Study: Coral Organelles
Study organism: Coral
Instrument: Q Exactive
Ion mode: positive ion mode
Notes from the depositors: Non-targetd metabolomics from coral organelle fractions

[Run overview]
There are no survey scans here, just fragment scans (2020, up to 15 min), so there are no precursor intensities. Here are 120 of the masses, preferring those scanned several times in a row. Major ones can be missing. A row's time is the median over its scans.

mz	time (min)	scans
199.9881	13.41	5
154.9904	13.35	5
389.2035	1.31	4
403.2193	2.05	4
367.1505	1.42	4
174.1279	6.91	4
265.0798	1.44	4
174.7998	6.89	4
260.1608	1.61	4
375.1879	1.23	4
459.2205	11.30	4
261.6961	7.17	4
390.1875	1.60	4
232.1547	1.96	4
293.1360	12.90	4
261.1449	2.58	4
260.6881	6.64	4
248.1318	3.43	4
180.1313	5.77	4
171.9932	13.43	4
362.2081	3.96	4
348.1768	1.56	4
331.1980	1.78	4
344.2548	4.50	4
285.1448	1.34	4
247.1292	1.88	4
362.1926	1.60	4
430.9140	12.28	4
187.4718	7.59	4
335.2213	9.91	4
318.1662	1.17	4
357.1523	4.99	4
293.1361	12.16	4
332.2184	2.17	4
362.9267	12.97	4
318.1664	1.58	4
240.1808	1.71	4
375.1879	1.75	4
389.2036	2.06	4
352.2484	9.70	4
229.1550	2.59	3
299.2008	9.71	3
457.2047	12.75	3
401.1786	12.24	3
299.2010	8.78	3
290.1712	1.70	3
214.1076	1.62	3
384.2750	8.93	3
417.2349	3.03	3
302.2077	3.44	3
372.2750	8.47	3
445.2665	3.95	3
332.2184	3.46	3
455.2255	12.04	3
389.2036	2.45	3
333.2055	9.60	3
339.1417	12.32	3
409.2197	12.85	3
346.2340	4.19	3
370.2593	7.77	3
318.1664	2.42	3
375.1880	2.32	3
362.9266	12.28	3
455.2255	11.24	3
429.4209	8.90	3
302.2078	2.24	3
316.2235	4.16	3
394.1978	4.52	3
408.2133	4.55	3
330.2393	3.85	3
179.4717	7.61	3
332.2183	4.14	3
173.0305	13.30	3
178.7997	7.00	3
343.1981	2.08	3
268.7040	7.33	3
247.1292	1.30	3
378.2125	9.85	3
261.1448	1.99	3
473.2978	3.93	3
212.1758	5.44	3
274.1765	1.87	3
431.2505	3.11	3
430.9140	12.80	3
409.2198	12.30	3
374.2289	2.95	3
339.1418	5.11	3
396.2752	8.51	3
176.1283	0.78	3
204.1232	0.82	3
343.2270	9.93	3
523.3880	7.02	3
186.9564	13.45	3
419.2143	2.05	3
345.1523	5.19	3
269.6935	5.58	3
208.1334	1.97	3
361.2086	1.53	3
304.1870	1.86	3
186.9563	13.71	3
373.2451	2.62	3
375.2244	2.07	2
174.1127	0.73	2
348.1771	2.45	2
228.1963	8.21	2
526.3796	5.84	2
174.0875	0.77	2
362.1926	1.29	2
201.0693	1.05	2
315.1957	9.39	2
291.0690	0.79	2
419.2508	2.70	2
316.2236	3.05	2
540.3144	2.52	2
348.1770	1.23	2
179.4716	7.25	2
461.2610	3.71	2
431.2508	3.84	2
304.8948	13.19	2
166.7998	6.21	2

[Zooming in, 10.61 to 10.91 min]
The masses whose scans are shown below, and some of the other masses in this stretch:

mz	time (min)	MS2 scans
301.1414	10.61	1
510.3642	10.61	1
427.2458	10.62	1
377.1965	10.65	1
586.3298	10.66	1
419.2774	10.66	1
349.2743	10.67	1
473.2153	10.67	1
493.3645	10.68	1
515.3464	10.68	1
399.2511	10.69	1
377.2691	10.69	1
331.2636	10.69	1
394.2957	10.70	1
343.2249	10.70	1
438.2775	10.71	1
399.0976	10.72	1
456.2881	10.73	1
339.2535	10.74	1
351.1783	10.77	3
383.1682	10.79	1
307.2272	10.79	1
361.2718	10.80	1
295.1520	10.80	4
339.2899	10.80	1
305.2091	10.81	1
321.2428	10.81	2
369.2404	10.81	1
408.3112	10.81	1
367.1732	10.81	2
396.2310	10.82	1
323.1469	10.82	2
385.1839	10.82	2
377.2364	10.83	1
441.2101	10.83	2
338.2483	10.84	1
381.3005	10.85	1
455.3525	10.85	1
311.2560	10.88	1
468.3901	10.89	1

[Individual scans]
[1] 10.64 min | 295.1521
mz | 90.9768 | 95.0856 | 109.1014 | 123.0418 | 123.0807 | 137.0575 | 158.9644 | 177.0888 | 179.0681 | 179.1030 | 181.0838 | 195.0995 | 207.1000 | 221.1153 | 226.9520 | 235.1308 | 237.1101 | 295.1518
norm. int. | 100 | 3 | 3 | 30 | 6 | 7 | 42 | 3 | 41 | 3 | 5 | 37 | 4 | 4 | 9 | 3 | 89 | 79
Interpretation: Tentative composition C14H24NaO5+.
Assigned peaks:
- m/z 295.1518 C14H24NaO5+ (precursor)
- m/z 237.1101 C11H18NaO4+ (C3H6O lost)
- m/z 221.1153 C11H18NaO3+ (C3H6O2 lost)
- m/z 207.1000 C10H16NaO3+ (C4H8O2 lost)
- m/z 195.0995 C9H16NaO3+ (C5H8O2 lost)
- m/z 181.0838 C8H14NaO3+ (C6H10O2 lost)
- m/z 179.0681 C8H12NaO3+ (C6H12O2 lost)
- m/z 137.0575 C6H10NaO2+ (C8H14O3 lost)
- m/z 123.0807 C8H11O+ (C6H13NaO4 lost)
- m/z 123.0418 C5H8NaO2+ (C9H16O3 lost)

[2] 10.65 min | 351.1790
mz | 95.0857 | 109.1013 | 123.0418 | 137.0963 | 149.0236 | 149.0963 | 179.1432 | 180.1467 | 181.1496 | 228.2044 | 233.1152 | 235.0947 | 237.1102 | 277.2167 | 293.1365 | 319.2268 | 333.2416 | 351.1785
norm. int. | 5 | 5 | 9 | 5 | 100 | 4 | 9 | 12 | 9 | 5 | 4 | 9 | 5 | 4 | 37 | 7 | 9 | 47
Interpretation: Tentative composition C17H28NaO6+.
Assigned peaks:
- m/z 351.1785 C17H28NaO6+ (precursor)
- m/z 293.1365 C14H22NaO5+ (C3H6O lost)
- m/z 237.1102 C11H18NaO4+ (C6H10O2 lost)
- m/z 235.0947 C11H16NaO4+ (C6H12O2 lost)
- m/z 179.1432 C12H19O+ (C5H9NaO5 lost)
- m/z 149.0963 C10H13O+
- m/z 149.0236 C8H5O3+
- m/z 137.0963 C9H13O+
- m/z 123.0418 C5H8NaO2+
- m/z 109.1013 C8H13+
- m/z 95.0857 C7H11+

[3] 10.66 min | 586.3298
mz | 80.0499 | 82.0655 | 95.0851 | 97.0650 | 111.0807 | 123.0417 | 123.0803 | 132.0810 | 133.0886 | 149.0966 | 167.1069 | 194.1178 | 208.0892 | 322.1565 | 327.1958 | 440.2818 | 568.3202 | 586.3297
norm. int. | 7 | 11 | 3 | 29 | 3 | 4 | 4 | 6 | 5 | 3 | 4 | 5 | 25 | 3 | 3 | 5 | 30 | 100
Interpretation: Mass differences fit H2O to 568.3202. By mass alone: 167.1069 C10H15O2+, 149.0966 C10H13O+, 132.0810 C9H10N+, 123.0803 C8H11O+, 111.0807 C7H11O+, 97.0650 C6H9O+, 82.0655 C5H8N+, 80.0499 C5H6N+. No formula scored well. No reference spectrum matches.

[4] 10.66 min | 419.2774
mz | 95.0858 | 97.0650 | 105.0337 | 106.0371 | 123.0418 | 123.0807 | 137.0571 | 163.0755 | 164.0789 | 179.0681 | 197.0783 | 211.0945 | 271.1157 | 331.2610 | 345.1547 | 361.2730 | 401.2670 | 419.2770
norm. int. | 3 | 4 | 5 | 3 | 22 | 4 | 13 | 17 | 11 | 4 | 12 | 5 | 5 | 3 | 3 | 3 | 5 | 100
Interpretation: Tentative composition C23H40NaO5+. A better scan would help confirm this.
Assigned peaks:
- m/z 419.2770 C23H40NaO5+ (precursor)
- m/z 401.2670 C23H38NaO4+ (H2O lost)
- m/z 361.2730 C23H37O3+
- m/z 331.2610 C20H36NaO2+ (C3H4O3 lost)
- m/z 211.0945 C9H16NaO4+
- m/z 197.0783 C8H14NaO4+
- m/z 179.0681 C8H12NaO3+
- m/z 163.0755 C10H11O2+
- m/z 137.0571 C6H10NaO2+
- m/z 123.0807 C8H11O+
- m/z 123.0418 C5H8NaO2+
- m/z 105.0337 C7H5O+
- m/z 97.0650 C6H9O+
- m/z 95.0858 C7H11+

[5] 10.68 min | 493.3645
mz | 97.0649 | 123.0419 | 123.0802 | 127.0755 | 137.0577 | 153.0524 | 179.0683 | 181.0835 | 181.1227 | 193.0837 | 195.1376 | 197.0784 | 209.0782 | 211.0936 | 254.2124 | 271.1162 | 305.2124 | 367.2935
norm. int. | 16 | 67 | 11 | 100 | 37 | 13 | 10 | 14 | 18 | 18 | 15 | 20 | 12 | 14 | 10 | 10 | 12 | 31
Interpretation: By mass alone: 127.0755 C7H11O2+, 123.0802 C8H11O+, 97.0649 C6H9O+. No formula scored well. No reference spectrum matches.

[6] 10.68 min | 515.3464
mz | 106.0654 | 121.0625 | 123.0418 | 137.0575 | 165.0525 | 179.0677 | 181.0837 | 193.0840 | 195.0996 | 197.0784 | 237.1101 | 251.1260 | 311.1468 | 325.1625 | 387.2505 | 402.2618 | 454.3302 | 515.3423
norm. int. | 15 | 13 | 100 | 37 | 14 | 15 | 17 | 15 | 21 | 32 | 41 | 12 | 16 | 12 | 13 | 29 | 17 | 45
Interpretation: By mass alone: 106.0654 C7H8N+. No formula scored well. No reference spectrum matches.

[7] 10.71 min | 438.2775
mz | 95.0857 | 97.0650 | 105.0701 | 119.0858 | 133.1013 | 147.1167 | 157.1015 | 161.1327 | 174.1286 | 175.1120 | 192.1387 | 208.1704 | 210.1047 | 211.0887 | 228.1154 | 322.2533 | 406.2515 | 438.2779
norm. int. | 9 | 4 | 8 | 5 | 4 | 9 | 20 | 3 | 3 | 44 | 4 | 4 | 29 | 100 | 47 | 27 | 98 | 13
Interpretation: Ion C25H41ClNO3+, likely [M+H]+ of C25H40ClNO3; structure open.
Assigned peaks:
- m/z 438.2779 C25H41ClNO3+ (precursor)
- m/z 406.2515 C24H37ClNO2+ (CH4O lost)
- m/z 322.2533 C23H32N+
- m/z 228.1154 C12H19ClNO+
- m/z 211.0887 C12H16ClO+
- m/z 210.1047 C12H17ClN+
- m/z 175.1120 C12H15O+
- m/z 157.1015 C12H13+
- m/z 147.1167 C11H15+
- m/z 133.1013 C10H13+
- m/z 119.0858 C9H11+
- m/z 105.0701 C8H9+
- m/z 97.0650 C6H9O+
- m/z 95.0857 C7H11+

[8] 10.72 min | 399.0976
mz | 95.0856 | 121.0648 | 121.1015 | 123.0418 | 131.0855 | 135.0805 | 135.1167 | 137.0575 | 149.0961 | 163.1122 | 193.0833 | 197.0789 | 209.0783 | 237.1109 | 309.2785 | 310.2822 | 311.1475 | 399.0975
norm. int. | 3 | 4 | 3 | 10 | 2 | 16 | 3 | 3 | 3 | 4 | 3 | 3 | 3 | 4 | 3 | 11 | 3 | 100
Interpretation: By mass alone: 163.1122 C11H15O+, 149.0961 C10H13O+, 135.1167 C10H15+, 135.0805 C9H11O+, 131.0855 C10H11+, 121.1015 C9H13+, 121.0648 C8H9O+, 95.0856 C7H11+. No formula scored well. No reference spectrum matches.

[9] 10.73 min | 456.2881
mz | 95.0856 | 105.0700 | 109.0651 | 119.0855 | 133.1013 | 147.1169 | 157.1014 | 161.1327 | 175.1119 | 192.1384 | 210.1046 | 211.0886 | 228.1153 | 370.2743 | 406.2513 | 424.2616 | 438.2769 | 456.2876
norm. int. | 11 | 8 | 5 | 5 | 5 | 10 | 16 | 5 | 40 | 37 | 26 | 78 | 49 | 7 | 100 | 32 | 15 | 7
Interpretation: Tentative composition C25H43ClNO4+.
Assigned peaks:
- m/z 456.2876 C25H43ClNO4+ (precursor)
- m/z 438.2769 C25H41ClNO3+ (H2O lost)
- m/z 424.2616 C24H39ClNO3+ (CH4O lost)
- m/z 406.2513 C24H37ClNO2+
- m/z 370.2743 C24H36NO2+
- m/z 228.1153 C12H19ClNO+
- m/z 211.0886 C12H16ClO+
- m/z 210.1046 C12H17ClN+
- m/z 192.1384 C12H18NO+
- m/z 175.1119 C12H15O+
- m/z 161.1327 C12H17+
- m/z 157.1014 C12H13+
- m/z 147.1169 C11H15+
- m/z 133.1013 C10H13+
- m/z 119.0855 C9H11+
- m/z 109.0651 C7H9O+
- m/z 105.0700 C8H9+
- m/z 95.0856 C7H11+

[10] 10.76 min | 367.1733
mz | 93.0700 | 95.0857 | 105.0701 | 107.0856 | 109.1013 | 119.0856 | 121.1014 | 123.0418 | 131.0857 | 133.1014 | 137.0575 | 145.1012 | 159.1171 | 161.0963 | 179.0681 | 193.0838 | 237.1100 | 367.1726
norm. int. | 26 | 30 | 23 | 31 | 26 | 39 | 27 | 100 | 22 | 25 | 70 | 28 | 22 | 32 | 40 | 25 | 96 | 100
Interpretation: Tentative composition C17H28NaO7+.
Assigned peaks:
- m/z 367.1726 C17H28NaO7+ (precursor)
- m/z 237.1100 C11H18NaO4+ (C6H10O3 lost)
- m/z 193.0838 C9H14NaO3+ (C8H14O4 lost)
- m/z 179.0681 C8H12NaO3+ (C9H16O4 lost)
- m/z 161.0963 C11H13O+
- m/z 159.1171 C12H15+
- m/z 145.1012 C11H13+
- m/z 137.0575 C6H10NaO2+
- m/z 133.1014 C10H13+
- m/z 131.0857 C10H11+
- m/z 123.0418 C5H8NaO2+
- m/z 121.1014 C9H13+
- m/z 119.0856 C9H11+
- m/z 109.1013 C8H13+
- m/z 107.0856 C8H11+
- m/z 105.0701 C8H9+
- m/z 95.0857 C7H11+
- m/z 93.0700 C7H9+

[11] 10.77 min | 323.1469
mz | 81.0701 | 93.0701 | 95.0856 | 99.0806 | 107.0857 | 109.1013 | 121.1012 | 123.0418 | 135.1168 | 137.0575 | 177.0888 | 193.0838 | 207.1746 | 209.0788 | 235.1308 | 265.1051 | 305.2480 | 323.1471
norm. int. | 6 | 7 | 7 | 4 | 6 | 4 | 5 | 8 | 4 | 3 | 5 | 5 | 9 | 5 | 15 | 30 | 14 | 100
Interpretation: Ion C15H24NaO6+, likely [M+Na]+ of C15H24O6; structure open.
Assigned peaks:
- m/z 323.1471 C15H24NaO6+ (precursor)
- m/z 265.1051 C12H18NaO5+ (C3H6O lost)
- m/z 235.1308 C12H20NaO3+ (C3H4O3 lost)
- m/z 209.0788 C9H14NaO4+ (C6H10O2 lost)
- m/z 193.0838 C9H14NaO3+ (C6H10O3 lost)
- m/z 177.0888 C9H14NaO2+ (C6H10O4 lost)
- m/z 137.0575 C6H10NaO2+ (C9H14O4 lost)
- m/z 135.1168 C10H15+ (C5H9NaO6 lost)
- m/z 123.0418 C5H8NaO2+
- m/z 121.1012 C9H13+
- m/z 109.1013 C8H13+
- m/z 107.0857 C8H11+
- m/z 99.0806 C6H11O+
- m/z 95.0856 C7H11+
- m/z 93.0701 C7H9+
- m/z 81.0701 C6H9+

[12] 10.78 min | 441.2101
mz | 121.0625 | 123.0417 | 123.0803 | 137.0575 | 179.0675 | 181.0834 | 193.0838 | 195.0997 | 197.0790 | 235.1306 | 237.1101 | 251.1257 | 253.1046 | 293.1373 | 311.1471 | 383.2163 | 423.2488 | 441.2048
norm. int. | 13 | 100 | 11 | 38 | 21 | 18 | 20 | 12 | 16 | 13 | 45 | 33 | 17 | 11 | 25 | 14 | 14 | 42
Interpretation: Ion C20H34NaO9+, likely [M+Na]+ of C20H34O9; structure open.
Assigned peaks:
- m/z 441.2048 C20H34NaO9+ (precursor)
- m/z 311.1471 C14H24NaO6+ (C6H10O3 lost)
- m/z 253.1046 C11H18NaO5+ (C9H16O4 lost)
- m/z 251.1257 C12H20NaO4+ (C8H14O5 lost)
- m/z 237.1101 C11H18NaO4+
- m/z 235.1306 C12H20NaO3+
- m/z 197.0790 C8H14NaO4+
- m/z 195.0997 C9H16NaO3+
- m/z 193.0838 C9H14NaO3+
- m/z 181.0834 C8H14NaO3+
- m/z 179.0675 C8H12NaO3+
- m/z 137.0575 C6H10NaO2+
- m/z 123.0803 C8H11O+
- m/z 123.0417 C5H8NaO2+
- m/z 121.0625 C6H10NaO+

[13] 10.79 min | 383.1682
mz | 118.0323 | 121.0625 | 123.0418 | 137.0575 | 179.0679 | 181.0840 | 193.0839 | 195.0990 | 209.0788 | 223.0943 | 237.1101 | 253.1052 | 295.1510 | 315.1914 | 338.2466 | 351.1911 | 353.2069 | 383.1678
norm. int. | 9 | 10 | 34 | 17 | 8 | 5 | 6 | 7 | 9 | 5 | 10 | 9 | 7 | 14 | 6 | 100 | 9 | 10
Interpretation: Tentative composition C17H28NaO8+. A better scan would help confirm this.

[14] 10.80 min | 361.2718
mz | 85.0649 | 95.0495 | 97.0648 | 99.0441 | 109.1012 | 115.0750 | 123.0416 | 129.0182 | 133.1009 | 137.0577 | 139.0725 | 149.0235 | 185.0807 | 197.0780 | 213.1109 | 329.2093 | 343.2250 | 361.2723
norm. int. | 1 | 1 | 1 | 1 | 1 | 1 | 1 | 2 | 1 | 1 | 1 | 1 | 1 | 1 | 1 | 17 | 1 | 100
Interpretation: Ion formula C21H38NaO3+; adduct and structure open. This ion alone may not settle the call.

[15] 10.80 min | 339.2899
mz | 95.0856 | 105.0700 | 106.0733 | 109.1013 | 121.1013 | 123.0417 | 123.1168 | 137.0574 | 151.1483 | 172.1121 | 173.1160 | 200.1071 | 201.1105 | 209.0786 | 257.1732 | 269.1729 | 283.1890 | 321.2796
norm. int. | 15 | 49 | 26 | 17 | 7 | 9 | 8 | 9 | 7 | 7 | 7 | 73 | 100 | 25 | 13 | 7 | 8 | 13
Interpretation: Ion formula C21H39O3+; adduct and structure open. A better scan would help confirm this.

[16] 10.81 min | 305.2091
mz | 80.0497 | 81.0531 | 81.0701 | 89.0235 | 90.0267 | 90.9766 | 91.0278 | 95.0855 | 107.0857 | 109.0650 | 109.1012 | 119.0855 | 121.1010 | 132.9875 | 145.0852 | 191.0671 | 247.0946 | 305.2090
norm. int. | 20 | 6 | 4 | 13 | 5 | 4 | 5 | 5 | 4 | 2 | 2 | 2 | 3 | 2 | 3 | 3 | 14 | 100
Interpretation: By mass alone: 121.1010 C9H13+, 109.1012 C8H13+, 109.0650 C7H9O+, 107.0857 C8H11+, 95.0855 C7H11+, 89.0235 C3H5O3+, 81.0701 C6H9+, 80.0497 C5H6N+. No formula scored well. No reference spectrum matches.

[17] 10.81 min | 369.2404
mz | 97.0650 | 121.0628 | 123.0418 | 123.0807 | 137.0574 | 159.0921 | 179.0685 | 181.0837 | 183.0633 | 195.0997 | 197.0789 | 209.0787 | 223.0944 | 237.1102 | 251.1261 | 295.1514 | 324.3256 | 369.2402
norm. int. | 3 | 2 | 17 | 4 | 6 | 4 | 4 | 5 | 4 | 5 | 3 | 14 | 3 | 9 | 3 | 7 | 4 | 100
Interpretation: Tentative composition C22H34NaO3+. Possibly formed in the source.
Assigned peaks:
- m/z 369.2402 C22H34NaO3+ (precursor)
- m/z 195.0997 C9H16NaO3+ (C13H18 lost)
- m/z 181.0837 C8H14NaO3+ (C14H20 lost)
- m/z 179.0685 C8H12NaO3+ (C14H22 lost)
- m/z 137.0574 C6H10NaO2+
- m/z 123.0807 C8H11O+
- m/z 123.0418 C5H8NaO2+
- m/z 121.0628 C6H10NaO+
- m/z 97.0650 C6H9O+

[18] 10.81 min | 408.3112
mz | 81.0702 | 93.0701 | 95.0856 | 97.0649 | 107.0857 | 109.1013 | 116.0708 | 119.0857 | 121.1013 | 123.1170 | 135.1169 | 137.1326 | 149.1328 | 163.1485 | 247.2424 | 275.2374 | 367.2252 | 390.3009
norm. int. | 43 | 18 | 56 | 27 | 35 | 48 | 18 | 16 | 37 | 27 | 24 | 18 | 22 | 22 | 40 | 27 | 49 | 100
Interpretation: Ion C24H42NO4+, likely [M+H]+ of C24H41NO4; structure open.
Assigned peaks:
- m/z 390.3009 C24H40NO3+ (H2O lost)
- m/z 275.2374 C19H31O+ (C5H11NO3 lost)
- m/z 247.2424 C18H31+ (C6H11NO4 lost)
- m/z 163.1485 C12H19+
- m/z 149.1328 C11H17+
- m/z 137.1326 C10H17+
- m/z 135.1169 C10H15+
- m/z 123.1170 C9H15+
- m/z 121.1013 C9H13+
- m/z 119.0857 C9H11+
- m/z 116.0708 C5H10NO2+
- m/z 109.1013 C8H13+
- m/z 107.0857 C8H11+
- m/z 97.0649 C6H9O+
- m/z 95.0856 C7H11+
- m/z 93.0701 C7H9+
- m/z 81.0702 C6H9+

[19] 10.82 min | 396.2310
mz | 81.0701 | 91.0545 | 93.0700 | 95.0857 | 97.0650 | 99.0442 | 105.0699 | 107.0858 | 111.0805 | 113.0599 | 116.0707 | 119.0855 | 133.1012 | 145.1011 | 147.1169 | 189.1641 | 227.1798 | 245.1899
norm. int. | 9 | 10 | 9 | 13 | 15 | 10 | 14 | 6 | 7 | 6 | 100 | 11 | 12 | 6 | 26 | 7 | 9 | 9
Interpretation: By mass alone: 147.1169 C11H15+, 145.1011 C11H13+, 133.1012 C10H13+, 119.0855 C9H11+, 116.0707 C5H10NO2+, 113.0599 C6H9O2+, 111.0805 C7H11O+, 107.0858 C8H11+, 105.0699 C8H9+, 99.0442 C5H7O2+, 97.0650 C6H9O+, 95.0857 C7H11+, 93.0700 C7H9+, 91.0545 C7H7+, 81.0701 C6H9+. Candidate ion formulas, none certain: C21H35NO4P+ 0.20. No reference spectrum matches.

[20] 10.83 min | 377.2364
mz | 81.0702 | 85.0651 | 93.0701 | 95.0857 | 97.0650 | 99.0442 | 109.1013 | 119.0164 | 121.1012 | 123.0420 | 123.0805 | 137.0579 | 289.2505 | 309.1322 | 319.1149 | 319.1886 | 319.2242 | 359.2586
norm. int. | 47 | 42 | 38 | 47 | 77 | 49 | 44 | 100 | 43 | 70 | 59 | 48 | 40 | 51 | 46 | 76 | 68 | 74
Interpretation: By mass alone: 123.0805 C8H11O+, 121.1012 C9H13+, 109.1013 C8H13+, 99.0442 C5H7O2+, 97.0650 C6H9O+, 95.0857 C7H11+, 93.0701 C7H9+, 85.0651 C5H9O+, 81.0702 C6H9+. No formula scored well. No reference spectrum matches.

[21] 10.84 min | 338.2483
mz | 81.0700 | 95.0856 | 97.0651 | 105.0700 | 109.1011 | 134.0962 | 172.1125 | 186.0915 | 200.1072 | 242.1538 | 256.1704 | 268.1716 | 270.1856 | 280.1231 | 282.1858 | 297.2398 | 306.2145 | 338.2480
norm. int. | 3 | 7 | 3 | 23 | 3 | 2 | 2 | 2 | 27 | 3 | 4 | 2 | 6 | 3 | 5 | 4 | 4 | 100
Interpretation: Ion C23H32NO+, likely [M+H]+ of C23H31NO; structure open.
Structure candidates for C23H31NO [M+H]+, most likely first:
- C=C1CCCC(C)(C)C1CCC1=CCN(CCc2ccccc2)C1=O (10%)
- C=C1CCCC(C)(C)C1CCC1=CC(=O)N(CCc2ccccc2)C1 (4%)
- not listed (86%)
Assigned peaks:
- m/z 338.2480 C23H32NO+ (precursor)
- m/z 282.1858 C19H24NO+ (C4H8 lost)
- m/z 270.1856 C18H24NO+ (C5H8 lost)
- m/z 256.1704 C17H22NO+ (C6H10 lost)
- m/z 242.1538 C16H20NO+ (C7H12 lost)
- m/z 200.1072 C13H14NO+ (C10H18 lost)
- m/z 186.0915 C12H12NO+ (C11H20 lost)
- m/z 172.1125 C12H14N+ (C11H18O lost)
- m/z 134.0962 C9H12N+
- m/z 109.1011 C8H13+
- m/z 105.0700 C8H9+
- m/z 97.0651 C6H9O+
- m/z 95.0856 C7H11+
- m/z 81.0700 C6H9+

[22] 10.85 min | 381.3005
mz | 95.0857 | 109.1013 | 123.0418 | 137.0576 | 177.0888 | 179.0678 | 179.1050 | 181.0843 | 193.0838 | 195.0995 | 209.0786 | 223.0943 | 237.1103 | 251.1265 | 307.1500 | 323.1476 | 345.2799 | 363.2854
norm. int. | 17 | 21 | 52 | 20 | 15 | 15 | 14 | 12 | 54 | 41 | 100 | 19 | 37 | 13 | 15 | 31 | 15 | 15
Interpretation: Ion formula C23H41O4+; adduct and structure open. A better scan would help confirm this. Some main peaks are unassigned, so the spectrum may be mixed.

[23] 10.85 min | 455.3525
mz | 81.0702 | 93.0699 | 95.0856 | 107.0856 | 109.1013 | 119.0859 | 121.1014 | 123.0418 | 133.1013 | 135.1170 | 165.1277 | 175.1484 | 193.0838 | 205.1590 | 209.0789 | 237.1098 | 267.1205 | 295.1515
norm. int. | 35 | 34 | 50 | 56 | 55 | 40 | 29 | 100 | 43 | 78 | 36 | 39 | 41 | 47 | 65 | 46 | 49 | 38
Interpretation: Ion formula C30H47O3+; adduct and structure open.
Assigned peaks:
- m/z 205.1590 C14H21O+
- m/z 175.1484 C13H19+
- m/z 165.1277 C11H17O+
- m/z 135.1170 C10H15+
- m/z 133.1013 C10H13+
- m/z 121.1014 C9H13+
- m/z 119.0859 C9H11+
- m/z 109.1013 C8H13+
- m/z 107.0856 C8H11+
- m/z 95.0856 C7H11+
- m/z 93.0699 C7H9+
- m/z 81.0702 C6H9+

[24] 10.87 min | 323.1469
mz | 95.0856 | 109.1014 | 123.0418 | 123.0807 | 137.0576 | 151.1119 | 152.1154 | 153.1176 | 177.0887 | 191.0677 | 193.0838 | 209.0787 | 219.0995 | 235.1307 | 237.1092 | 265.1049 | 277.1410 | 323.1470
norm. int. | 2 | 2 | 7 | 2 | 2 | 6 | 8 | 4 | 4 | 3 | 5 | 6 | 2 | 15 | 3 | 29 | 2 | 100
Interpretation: Ion C15H24NaO6+, likely [M+Na]+ of C15H24O6; structure open.
Assigned peaks:
- m/z 323.1470 C15H24NaO6+ (precursor)
- m/z 277.1410 C14H22NaO4+ (CH2O2 lost)
- m/z 265.1049 C12H18NaO5+ (C3H6O lost)
- m/z 237.1092 C11H18NaO4+ (C4H6O2 lost)
- m/z 235.1307 C12H20NaO3+ (C3H4O3 lost)
- m/z 219.0995 C11H16NaO3+ (C4H8O3 lost)
- m/z 209.0787 C9H14NaO4+ (C6H10O2 lost)
- m/z 193.0838 C9H14NaO3+ (C6H10O3 lost)
- m/z 191.0677 C9H12NaO3+ (C6H12O3 lost)
- m/z 177.0887 C9H14NaO2+ (C6H10O4 lost)
- m/z 151.1119 C10H15O+ (C5H9NaO5 lost)
- m/z 137.0576 C6H10NaO2+ (C9H14O4 lost)
- m/z 123.0807 C8H11O+
- m/z 123.0418 C5H8NaO2+
- m/z 109.1014 C8H13+
- m/z 95.0856 C7H11+

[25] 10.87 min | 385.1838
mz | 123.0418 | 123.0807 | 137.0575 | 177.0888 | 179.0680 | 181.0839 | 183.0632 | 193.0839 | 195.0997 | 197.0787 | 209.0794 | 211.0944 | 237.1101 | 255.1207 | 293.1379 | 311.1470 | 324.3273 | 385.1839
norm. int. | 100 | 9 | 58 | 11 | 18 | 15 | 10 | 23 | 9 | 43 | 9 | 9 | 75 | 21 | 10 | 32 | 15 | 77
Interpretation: Tentative composition C17H30NaO8+.
Assigned peaks:
- m/z 385.1839 C17H30NaO8+ (precursor)
- m/z 311.1470 C14H24NaO6+ (C3H6O2 lost)
- m/z 293.1379 C16H21O5+
- m/z 255.1207 C11H20NaO5+ (C6H10O3 lost)
- m/z 237.1101 C11H18NaO4+ (C6H12O4 lost)
- m/z 211.0944 C9H16NaO4+ (C8H14O4 lost)
- m/z 209.0794 C9H14NaO4+ (C8H16O4 lost)
- m/z 197.0787 C8H14NaO4+ (C9H16O4 lost)
- m/z 195.0997 C9H16NaO3+ (C8H14O5 lost)
- m/z 193.0839 C9H14NaO3+ (C8H16O5 lost)
- m/z 183.0632 C7H12NaO4+
- m/z 181.0839 C8H14NaO3+
- m/z 179.0680 C8H12NaO3+
- m/z 177.0888 C9H14NaO2+
- m/z 137.0575 C6H10NaO2+
- m/z 123.0807 C8H11O+
- m/z 123.0418 C5H8NaO2+

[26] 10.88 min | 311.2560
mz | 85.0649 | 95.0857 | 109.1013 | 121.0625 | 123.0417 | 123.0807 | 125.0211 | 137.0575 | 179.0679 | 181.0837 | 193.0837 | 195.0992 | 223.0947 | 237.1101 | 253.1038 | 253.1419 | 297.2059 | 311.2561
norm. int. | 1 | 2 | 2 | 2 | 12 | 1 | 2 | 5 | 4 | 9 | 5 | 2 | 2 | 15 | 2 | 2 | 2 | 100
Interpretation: By mass alone: 109.1013 C8H13+, 95.0857 C7H11+, 85.0649 C5H9O+. No formula scored well. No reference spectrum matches.

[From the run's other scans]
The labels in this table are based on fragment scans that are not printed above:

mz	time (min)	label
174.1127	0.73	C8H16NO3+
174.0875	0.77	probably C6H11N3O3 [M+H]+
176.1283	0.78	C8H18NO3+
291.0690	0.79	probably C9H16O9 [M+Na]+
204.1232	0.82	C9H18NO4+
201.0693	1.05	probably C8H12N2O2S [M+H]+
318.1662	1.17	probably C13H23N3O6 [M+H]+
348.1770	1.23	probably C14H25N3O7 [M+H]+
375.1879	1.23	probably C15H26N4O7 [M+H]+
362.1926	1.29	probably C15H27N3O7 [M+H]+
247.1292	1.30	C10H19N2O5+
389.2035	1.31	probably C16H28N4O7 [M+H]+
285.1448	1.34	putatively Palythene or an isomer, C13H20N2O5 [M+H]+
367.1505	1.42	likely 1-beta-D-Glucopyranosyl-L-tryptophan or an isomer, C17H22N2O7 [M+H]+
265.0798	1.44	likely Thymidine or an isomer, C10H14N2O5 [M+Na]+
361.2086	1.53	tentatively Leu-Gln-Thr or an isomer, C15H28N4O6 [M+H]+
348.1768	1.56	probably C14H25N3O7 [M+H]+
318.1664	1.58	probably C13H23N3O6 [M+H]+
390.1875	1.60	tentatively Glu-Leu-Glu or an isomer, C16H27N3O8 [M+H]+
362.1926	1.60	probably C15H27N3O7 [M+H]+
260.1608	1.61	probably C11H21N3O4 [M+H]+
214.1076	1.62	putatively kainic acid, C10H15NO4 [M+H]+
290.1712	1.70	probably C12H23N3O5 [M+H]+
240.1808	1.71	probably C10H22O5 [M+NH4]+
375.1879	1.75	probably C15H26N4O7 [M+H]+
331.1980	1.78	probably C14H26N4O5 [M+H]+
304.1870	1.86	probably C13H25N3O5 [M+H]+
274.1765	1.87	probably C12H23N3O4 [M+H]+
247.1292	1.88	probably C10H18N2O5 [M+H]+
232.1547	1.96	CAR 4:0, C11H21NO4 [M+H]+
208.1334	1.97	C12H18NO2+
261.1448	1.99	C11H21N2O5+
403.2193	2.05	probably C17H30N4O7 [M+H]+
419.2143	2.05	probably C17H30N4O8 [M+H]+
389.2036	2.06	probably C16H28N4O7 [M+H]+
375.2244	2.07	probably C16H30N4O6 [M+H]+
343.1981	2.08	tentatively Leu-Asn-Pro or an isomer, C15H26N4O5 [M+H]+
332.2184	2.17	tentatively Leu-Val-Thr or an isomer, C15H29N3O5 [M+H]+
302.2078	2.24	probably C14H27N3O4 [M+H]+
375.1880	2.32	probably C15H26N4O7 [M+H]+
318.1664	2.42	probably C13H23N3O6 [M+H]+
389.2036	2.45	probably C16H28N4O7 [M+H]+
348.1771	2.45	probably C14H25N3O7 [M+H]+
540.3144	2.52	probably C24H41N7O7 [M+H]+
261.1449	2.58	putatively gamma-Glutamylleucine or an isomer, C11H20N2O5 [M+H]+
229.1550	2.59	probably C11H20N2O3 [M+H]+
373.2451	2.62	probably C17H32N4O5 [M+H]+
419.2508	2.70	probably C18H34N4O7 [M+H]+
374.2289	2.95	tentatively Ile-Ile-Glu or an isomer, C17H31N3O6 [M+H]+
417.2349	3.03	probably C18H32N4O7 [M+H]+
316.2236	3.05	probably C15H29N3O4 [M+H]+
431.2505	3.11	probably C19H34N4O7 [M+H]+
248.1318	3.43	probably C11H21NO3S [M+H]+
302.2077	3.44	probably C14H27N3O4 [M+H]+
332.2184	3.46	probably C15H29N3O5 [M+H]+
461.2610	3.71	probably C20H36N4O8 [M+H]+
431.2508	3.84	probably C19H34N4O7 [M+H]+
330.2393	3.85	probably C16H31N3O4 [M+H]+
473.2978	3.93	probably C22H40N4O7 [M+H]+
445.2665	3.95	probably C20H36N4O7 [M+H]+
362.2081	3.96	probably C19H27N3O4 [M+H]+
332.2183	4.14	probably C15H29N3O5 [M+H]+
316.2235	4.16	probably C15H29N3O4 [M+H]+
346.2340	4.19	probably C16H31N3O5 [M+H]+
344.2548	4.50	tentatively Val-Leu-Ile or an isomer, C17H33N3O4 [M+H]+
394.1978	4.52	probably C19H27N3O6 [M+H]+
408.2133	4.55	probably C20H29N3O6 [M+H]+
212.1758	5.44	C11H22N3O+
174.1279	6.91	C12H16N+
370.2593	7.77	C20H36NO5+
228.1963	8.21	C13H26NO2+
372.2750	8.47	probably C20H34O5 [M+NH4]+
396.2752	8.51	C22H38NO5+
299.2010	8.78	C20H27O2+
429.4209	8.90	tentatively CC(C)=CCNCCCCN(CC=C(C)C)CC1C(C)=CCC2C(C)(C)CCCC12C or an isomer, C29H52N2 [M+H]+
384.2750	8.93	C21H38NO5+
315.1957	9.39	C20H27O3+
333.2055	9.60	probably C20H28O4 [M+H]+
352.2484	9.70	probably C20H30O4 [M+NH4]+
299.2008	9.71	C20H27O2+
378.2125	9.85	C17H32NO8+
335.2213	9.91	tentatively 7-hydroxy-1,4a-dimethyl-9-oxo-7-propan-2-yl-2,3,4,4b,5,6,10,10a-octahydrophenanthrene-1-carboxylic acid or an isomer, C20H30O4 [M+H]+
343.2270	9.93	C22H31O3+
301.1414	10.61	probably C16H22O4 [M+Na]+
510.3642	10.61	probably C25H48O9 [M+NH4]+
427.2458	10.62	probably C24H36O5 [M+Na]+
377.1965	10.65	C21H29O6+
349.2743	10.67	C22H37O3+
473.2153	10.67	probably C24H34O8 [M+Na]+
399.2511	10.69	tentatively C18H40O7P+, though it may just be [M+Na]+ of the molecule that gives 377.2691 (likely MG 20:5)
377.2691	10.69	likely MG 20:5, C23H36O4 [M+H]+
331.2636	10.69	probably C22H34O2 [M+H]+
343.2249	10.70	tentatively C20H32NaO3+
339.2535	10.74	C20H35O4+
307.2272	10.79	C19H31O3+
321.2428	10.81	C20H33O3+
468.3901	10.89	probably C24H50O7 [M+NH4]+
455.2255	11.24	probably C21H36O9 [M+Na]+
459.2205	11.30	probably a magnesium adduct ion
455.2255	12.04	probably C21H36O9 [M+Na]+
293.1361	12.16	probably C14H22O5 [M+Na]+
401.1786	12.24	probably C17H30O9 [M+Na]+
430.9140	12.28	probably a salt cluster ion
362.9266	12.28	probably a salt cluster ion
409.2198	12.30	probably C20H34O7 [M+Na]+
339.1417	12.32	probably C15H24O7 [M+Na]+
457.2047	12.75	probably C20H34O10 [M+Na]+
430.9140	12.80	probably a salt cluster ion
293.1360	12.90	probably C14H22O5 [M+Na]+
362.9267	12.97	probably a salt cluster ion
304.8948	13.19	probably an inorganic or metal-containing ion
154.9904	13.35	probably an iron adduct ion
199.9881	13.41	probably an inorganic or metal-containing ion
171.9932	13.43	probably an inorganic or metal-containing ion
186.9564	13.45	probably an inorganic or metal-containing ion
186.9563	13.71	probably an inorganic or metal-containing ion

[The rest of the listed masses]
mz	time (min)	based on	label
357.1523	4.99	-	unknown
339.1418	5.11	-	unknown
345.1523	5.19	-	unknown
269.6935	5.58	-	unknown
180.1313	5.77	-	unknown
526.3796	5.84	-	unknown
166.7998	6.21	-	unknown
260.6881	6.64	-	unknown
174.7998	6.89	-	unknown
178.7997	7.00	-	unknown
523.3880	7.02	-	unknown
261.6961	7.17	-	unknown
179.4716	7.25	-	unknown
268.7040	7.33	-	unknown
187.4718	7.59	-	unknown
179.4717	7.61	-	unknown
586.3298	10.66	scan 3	unknown
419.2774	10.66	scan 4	tentatively C23H40NaO5+
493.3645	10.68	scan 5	unknown
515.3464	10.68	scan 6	unknown
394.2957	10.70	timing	probably [M+NH4]+ of the molecule that gives 377.2691 (likely MG 20:5)
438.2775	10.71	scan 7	probably C25H40ClNO3 [M+H]+
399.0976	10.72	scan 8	unknown
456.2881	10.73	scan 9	tentatively C25H43ClNO4+
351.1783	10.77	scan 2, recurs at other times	tentatively C17H28NaO6+ (perhaps background, or a peak's tail)
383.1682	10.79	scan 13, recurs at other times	tentatively C17H28NaO8+ (perhaps background, or a peak's tail)
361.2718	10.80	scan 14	probably C21H38NaO3+
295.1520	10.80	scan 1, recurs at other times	tentatively C14H24NaO5+ (perhaps background, or a peak's tail)
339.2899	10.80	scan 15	probably C21H39O3+
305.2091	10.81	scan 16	unknown
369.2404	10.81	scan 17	tentatively C22H34NaO3+
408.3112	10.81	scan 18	probably C24H41NO4 [M+H]+
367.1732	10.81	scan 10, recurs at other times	tentatively C17H28NaO7+ (perhaps background, or a peak's tail)
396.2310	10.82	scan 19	unknown
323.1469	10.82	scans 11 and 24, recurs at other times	probably C15H24O6 [M+Na]+ (perhaps background, or a peak's tail)
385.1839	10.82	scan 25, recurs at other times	tentatively C17H30NaO8+ (perhaps background, or a peak's tail)
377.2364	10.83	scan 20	unknown
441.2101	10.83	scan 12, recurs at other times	probably C20H34O9 [M+Na]+ (perhaps background, or a peak's tail)
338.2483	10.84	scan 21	probably C23H31NO [M+H]+
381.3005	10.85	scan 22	probably C23H41O4+ (the spectrum may be mixed)
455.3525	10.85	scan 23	C30H47O3+
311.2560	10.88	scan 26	unknown
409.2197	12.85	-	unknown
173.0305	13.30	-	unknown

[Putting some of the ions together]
- At 10.69 min, 2 masses probably come from one molecule, likely MG 20:5 (C23H36O4): 377.2691 [M+H]+ and 394.2957 [M+NH4]+.